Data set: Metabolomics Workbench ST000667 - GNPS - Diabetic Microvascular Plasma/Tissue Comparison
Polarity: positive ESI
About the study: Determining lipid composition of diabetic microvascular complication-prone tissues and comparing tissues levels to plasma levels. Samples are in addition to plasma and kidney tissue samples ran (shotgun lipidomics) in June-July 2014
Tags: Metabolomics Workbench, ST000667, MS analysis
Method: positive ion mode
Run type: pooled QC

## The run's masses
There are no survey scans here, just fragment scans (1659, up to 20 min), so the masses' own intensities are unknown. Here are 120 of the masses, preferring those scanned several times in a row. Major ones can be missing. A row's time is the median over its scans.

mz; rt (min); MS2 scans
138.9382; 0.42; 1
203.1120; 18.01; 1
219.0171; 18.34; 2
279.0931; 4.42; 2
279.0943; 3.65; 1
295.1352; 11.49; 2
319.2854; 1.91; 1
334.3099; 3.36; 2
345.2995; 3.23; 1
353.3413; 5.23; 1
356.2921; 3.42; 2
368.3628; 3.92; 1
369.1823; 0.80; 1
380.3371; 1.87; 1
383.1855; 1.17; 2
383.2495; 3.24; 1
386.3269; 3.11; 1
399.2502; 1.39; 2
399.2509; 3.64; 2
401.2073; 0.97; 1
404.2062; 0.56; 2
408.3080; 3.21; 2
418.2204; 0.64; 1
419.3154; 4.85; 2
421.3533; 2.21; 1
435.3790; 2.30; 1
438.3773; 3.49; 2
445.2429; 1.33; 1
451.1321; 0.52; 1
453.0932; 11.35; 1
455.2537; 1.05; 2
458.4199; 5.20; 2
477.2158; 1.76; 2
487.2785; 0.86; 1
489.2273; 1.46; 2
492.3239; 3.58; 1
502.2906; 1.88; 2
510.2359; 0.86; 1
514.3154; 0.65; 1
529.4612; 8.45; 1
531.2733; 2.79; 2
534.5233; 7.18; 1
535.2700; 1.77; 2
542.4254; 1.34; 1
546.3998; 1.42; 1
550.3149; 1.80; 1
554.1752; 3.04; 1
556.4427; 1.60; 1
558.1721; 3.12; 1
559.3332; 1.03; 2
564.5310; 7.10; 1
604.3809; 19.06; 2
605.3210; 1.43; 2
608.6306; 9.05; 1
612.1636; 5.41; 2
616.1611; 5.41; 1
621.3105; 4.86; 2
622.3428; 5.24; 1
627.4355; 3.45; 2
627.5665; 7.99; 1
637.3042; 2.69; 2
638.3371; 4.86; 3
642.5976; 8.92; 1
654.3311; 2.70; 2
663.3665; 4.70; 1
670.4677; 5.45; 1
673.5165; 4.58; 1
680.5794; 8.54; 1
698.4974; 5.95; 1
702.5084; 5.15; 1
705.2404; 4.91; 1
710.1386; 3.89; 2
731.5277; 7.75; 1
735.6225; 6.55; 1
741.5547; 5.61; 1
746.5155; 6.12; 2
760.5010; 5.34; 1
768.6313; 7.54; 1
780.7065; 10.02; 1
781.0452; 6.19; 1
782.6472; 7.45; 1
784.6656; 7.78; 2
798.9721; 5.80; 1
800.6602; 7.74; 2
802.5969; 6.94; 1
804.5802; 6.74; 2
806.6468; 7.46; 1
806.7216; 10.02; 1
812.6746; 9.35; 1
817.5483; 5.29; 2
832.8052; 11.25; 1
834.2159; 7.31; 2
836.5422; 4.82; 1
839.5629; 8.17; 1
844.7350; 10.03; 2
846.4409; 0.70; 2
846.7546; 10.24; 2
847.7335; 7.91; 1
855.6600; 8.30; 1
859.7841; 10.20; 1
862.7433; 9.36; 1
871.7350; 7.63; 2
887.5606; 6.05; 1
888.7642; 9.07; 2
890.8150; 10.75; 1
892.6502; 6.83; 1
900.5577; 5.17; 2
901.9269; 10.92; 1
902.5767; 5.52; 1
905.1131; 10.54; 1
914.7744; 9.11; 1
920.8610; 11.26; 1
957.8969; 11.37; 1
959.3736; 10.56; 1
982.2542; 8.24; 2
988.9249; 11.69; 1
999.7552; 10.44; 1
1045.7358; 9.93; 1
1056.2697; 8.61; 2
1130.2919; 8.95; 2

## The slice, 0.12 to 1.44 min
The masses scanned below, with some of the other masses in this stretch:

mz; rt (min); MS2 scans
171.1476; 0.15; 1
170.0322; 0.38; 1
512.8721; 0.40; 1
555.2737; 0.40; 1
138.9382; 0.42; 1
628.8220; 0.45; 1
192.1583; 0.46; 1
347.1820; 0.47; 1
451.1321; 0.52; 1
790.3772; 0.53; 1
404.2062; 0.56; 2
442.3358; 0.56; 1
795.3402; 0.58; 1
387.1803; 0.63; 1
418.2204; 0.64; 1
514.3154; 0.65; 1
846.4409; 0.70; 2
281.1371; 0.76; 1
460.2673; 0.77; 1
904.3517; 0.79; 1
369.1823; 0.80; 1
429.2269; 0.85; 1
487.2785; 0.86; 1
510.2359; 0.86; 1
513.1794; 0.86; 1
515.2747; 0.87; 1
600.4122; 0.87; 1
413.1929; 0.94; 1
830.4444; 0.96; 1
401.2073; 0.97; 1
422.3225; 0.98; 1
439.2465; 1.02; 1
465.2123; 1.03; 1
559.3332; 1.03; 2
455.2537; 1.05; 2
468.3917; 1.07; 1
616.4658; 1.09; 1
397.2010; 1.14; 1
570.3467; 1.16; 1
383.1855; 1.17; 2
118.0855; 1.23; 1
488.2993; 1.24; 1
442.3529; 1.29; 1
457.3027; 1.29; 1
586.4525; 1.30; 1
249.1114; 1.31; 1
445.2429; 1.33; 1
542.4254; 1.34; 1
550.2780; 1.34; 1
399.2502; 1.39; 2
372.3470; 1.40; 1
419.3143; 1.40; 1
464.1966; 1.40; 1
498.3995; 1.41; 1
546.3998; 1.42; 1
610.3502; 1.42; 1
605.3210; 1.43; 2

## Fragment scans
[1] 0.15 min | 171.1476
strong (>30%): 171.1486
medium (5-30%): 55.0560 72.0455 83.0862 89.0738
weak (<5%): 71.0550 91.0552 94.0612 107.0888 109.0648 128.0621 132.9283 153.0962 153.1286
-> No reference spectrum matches. No formula scored well.

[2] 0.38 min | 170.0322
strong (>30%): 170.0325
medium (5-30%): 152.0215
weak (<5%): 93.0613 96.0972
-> [M+K]+ of C4H9N3O2, probably Creatine, CN(CC(=O)O)C(=N)N. Class: Carboxylic acids and derivatives. This ion alone may not settle the call.
Annotated peaks:
170.0325 = C4H9KN3O2+ (precursor)
152.0215 = C4H7KN3O+ (loss of H2O)

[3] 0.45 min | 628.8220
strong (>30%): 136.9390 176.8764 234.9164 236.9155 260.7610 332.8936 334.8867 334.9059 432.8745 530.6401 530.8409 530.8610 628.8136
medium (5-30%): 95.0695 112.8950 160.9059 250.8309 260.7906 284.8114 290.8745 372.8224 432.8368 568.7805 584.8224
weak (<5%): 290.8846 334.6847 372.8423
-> Reads as inorganic or metal-containing ion.

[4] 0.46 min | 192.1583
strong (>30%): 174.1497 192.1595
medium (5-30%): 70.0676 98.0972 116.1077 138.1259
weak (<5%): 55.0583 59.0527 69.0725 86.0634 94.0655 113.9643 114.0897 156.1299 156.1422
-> Putatively Triisopropanolamine (C9H21NO3, [M+H]+): CC(O)CN(CC(C)O)CC(C)O.
Annotated peaks:
192.1595 = C9H22NO3+ (precursor)
174.1497 = C9H20NO2+ (loss of H2O)
116.1077 = C6H14NO+ (loss of C3H8O2)
98.0972 = C6H12N+

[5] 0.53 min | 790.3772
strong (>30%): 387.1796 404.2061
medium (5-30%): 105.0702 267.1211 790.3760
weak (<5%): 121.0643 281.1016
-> Composition C44H56NO12+; not identified further. This ion alone may not settle the call.
Annotated peaks:
790.3760 = C44H56NO12+ (precursor)
404.2061 = C22H30NO6+
387.1796 = C22H27O6+
105.0702 = C8H9+

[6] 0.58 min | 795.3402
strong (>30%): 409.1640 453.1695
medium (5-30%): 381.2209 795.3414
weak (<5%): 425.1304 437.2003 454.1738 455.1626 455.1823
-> Composition C44H52NaO12+; not identified further.
Annotated peaks:
795.3414 = C44H52NaO12+ (precursor)
455.1823 = C27H28NaO5+

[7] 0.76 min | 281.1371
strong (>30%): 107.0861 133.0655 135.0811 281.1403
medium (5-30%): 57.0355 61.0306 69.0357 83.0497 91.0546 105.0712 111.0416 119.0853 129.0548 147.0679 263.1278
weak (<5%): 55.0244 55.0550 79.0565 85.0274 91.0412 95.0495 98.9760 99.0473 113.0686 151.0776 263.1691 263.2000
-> Composition C15H21O5+; not identified further.
Annotated peaks:
281.1403 = C15H21O5+ (precursor)
263.1278 = C15H19O4+ (loss of H2O)
135.0811 = C9H11O+
133.0655 = C9H9O+
129.0548 = C6H9O3+
119.0853 = C9H11+
107.0861 = C8H11+
91.0546 = C7H7+
83.0497 = C5H7O+
55.0550 = C4H7+

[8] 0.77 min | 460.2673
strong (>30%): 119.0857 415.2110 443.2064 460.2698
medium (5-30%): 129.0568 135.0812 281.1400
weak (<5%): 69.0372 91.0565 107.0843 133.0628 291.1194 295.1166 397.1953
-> Ion formula probably C26H38NO6+.
Annotated peaks:
460.2698 = C26H38NO6+ (precursor)
415.2110 = C24H31O6+ (loss of C2H7N)
281.1400 = C15H21O5+
135.0812 = C9H11O+
119.0857 = C9H11+

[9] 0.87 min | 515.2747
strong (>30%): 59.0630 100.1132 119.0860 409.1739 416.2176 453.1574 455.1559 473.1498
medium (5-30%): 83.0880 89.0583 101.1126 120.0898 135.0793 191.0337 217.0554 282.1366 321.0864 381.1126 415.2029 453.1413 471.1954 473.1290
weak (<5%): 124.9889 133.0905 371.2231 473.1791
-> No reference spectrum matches. No formula scored well. Fragments with one fitting formula: 119.0860 C9H11+, 100.1132 C6H14N+.

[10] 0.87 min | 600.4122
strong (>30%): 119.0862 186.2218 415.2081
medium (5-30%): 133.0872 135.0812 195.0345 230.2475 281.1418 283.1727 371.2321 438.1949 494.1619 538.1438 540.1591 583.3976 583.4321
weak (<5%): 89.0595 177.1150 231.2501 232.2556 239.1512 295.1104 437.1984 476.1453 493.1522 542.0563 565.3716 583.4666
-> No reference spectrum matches. No formula scored well. Fragments with one fitting formula: 135.0812 C9H11O+, 133.0872 C6H13O3+, 119.0862 C9H11+.

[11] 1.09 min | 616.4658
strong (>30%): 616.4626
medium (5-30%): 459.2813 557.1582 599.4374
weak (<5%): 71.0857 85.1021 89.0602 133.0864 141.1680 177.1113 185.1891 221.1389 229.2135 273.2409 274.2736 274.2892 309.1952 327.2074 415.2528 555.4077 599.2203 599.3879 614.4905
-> Composition C30H66NO11+; not identified further. Class: Organooxygen compounds.
Annotated peaks:
616.4626 = C30H66NO11+ (precursor)
599.4374 = C30H63O11+ (loss of NH3)
459.2813 = C20H43O11+
415.2528 = C18H39O10+
274.2736 = C16H36NO2+
221.1389 = C10H21O5+
133.0864 = C6H13O3+
89.0602 = C4H9O2+
85.1021 = C6H13+
71.0857 = C5H11+

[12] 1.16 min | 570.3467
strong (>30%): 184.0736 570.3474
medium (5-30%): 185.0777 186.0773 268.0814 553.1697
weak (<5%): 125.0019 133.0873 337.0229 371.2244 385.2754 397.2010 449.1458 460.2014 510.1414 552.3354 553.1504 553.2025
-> Composition C30H51NO7P+; not identified further. What was isolated is the M+2 isotope of that ion.

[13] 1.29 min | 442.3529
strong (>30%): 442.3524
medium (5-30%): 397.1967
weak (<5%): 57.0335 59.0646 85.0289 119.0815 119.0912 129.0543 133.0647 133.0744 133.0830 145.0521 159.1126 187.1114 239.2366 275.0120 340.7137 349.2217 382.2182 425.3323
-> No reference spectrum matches. No formula scored well. Fragments with one fitting formula: 119.0815 C4H11N2O2+, 85.0289 C4H5O2+, 57.0335 C3H5O+.

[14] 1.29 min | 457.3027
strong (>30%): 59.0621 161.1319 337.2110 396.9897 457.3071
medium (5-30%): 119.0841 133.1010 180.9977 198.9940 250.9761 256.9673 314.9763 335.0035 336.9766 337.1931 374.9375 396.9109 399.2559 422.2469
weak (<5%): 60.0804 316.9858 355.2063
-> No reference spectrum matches. No formula scored well. Fragments with one fitting formula: 133.1010 C10H13+, 60.0804 C3H10N+.

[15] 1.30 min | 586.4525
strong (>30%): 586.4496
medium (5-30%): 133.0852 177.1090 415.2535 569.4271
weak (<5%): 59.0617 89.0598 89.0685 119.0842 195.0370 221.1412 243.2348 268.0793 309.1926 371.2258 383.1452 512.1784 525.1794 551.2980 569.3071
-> C29H64NO10+; most likely C29H60O10 as [M+NH4]+. No structure assigned. Class: Organooxygen compounds.
Chance of each structure for C29H60O10 [M+NH4]+:
CCCCCCCCCCCOCCOCCOCCOCCOCCOCCOCCOCCOCCO 0.24
CCCCCCCCCC(C)OCCOCCOCCOCCOCCOCCOCCOCCOCCO (in silico) 0.05
not listed 0.71
Annotated peaks:
586.4496 = C29H64NO10+ (precursor)
569.4271 = C29H61O10+ (loss of NH3)
415.2535 = C18H39O10+
309.1926 = C14H29O7+
133.0852 = C6H13O3+
89.0598 = C4H9O2+

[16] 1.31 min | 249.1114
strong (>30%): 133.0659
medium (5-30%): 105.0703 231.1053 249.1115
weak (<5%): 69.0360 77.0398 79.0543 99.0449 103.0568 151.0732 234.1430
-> Composition C14H17O4+; not identified further.
Annotated peaks:
249.1115 = C14H17O4+ (precursor)
133.0659 = C9H9O+
105.0703 = C8H9+
79.0543 = C6H7+

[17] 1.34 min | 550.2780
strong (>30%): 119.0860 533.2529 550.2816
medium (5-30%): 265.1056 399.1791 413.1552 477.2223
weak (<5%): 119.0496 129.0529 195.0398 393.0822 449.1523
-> Ion formula probably C32H40NO7+.
Annotated peaks:
550.2816 = C32H40NO7+ (precursor)
533.2529 = C32H37O7+ (loss of NH3)
399.1791 = C23H27O6+
119.0860 = C9H11+

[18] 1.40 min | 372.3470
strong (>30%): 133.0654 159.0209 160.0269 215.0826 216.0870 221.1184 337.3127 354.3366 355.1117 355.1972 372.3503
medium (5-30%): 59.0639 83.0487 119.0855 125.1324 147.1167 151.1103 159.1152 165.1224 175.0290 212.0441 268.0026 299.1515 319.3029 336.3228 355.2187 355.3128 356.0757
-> Ion formula probably C22H46NO3+.

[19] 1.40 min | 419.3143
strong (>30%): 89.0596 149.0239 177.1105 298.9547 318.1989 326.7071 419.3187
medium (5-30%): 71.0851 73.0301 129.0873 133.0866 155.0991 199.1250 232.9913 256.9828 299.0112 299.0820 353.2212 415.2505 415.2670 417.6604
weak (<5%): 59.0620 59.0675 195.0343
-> Ion formula probably C26H43O4+.

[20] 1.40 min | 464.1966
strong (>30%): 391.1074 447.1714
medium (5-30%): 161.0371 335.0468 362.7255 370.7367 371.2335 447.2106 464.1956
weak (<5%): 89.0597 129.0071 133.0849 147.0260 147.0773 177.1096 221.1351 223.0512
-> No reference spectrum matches. Ranked ion formulas (unconfirmed): C24H31N3NaO3S+, score 0.20. Mass differences fit NH3 to 447.1714.

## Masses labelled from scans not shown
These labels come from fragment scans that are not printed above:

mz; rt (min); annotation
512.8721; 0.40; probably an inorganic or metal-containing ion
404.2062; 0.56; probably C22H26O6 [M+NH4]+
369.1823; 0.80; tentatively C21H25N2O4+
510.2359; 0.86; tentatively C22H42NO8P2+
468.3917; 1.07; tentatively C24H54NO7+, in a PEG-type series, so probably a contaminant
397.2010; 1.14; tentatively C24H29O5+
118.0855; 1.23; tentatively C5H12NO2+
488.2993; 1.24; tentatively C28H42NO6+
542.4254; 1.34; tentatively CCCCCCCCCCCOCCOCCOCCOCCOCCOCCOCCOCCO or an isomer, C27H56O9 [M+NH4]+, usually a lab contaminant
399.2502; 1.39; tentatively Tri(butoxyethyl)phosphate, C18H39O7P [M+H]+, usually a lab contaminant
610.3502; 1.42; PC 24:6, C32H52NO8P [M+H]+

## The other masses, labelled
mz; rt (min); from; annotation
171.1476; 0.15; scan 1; unknown
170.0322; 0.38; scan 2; likely Creatine, C4H9N3O2 [M+K]+
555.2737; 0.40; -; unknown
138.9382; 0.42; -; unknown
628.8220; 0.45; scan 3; probably an inorganic or metal-containing ion
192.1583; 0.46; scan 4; putatively Triisopropanolamine, C9H21NO3 [M+H]+, usually a lab contaminant
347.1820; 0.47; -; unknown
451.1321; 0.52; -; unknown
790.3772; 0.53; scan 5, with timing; probably [2M+NH4]+ of the molecule that gives 404.2062 (C22H26O6)
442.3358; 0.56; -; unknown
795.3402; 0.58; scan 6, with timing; probably [2M+Na]+ of the molecule that gives 404.2062 (C22H26O6)
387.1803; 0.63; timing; probably [M+H]+ of the molecule that gives 404.2062 (C22H26O6)
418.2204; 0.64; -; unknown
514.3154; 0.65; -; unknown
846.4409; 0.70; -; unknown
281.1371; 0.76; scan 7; C15H21O5+
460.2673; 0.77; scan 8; tentatively C26H38NO6+
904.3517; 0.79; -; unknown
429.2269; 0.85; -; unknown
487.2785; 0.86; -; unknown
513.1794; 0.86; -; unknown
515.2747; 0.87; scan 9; unknown
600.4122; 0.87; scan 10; unknown
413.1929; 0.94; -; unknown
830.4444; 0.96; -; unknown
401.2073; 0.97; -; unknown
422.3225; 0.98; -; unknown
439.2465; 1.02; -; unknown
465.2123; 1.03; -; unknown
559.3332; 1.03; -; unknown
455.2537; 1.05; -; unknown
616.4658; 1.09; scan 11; C30H66NO11+
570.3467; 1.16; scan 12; perhaps an isotope peak of C30H51NO7P+
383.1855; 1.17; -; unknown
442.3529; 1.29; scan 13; unknown
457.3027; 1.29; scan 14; unknown
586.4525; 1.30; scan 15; probably C29H60O10 [M+NH4]+, in a PEG-type series, so probably a contaminant
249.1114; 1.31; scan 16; C14H17O4+
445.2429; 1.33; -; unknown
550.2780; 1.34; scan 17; tentatively C32H40NO7+
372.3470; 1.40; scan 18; tentatively C22H46NO3+
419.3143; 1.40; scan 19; tentatively C26H43O4+
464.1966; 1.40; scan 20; unknown
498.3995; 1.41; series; probably an ethoxylated polymer, one of a series with steps of C2H4O
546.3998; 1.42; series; probably an ethoxylated polymer, one of a series with steps of C2H4O
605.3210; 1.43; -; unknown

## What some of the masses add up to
- At 0.56 min, 4 masses probably come from one molecule, C22H26O6: 404.2062 [M+NH4]+, 387.1803 [M+H]+, 795.3402 [2M+Na]+ and 790.3772 [2M+NH4]+.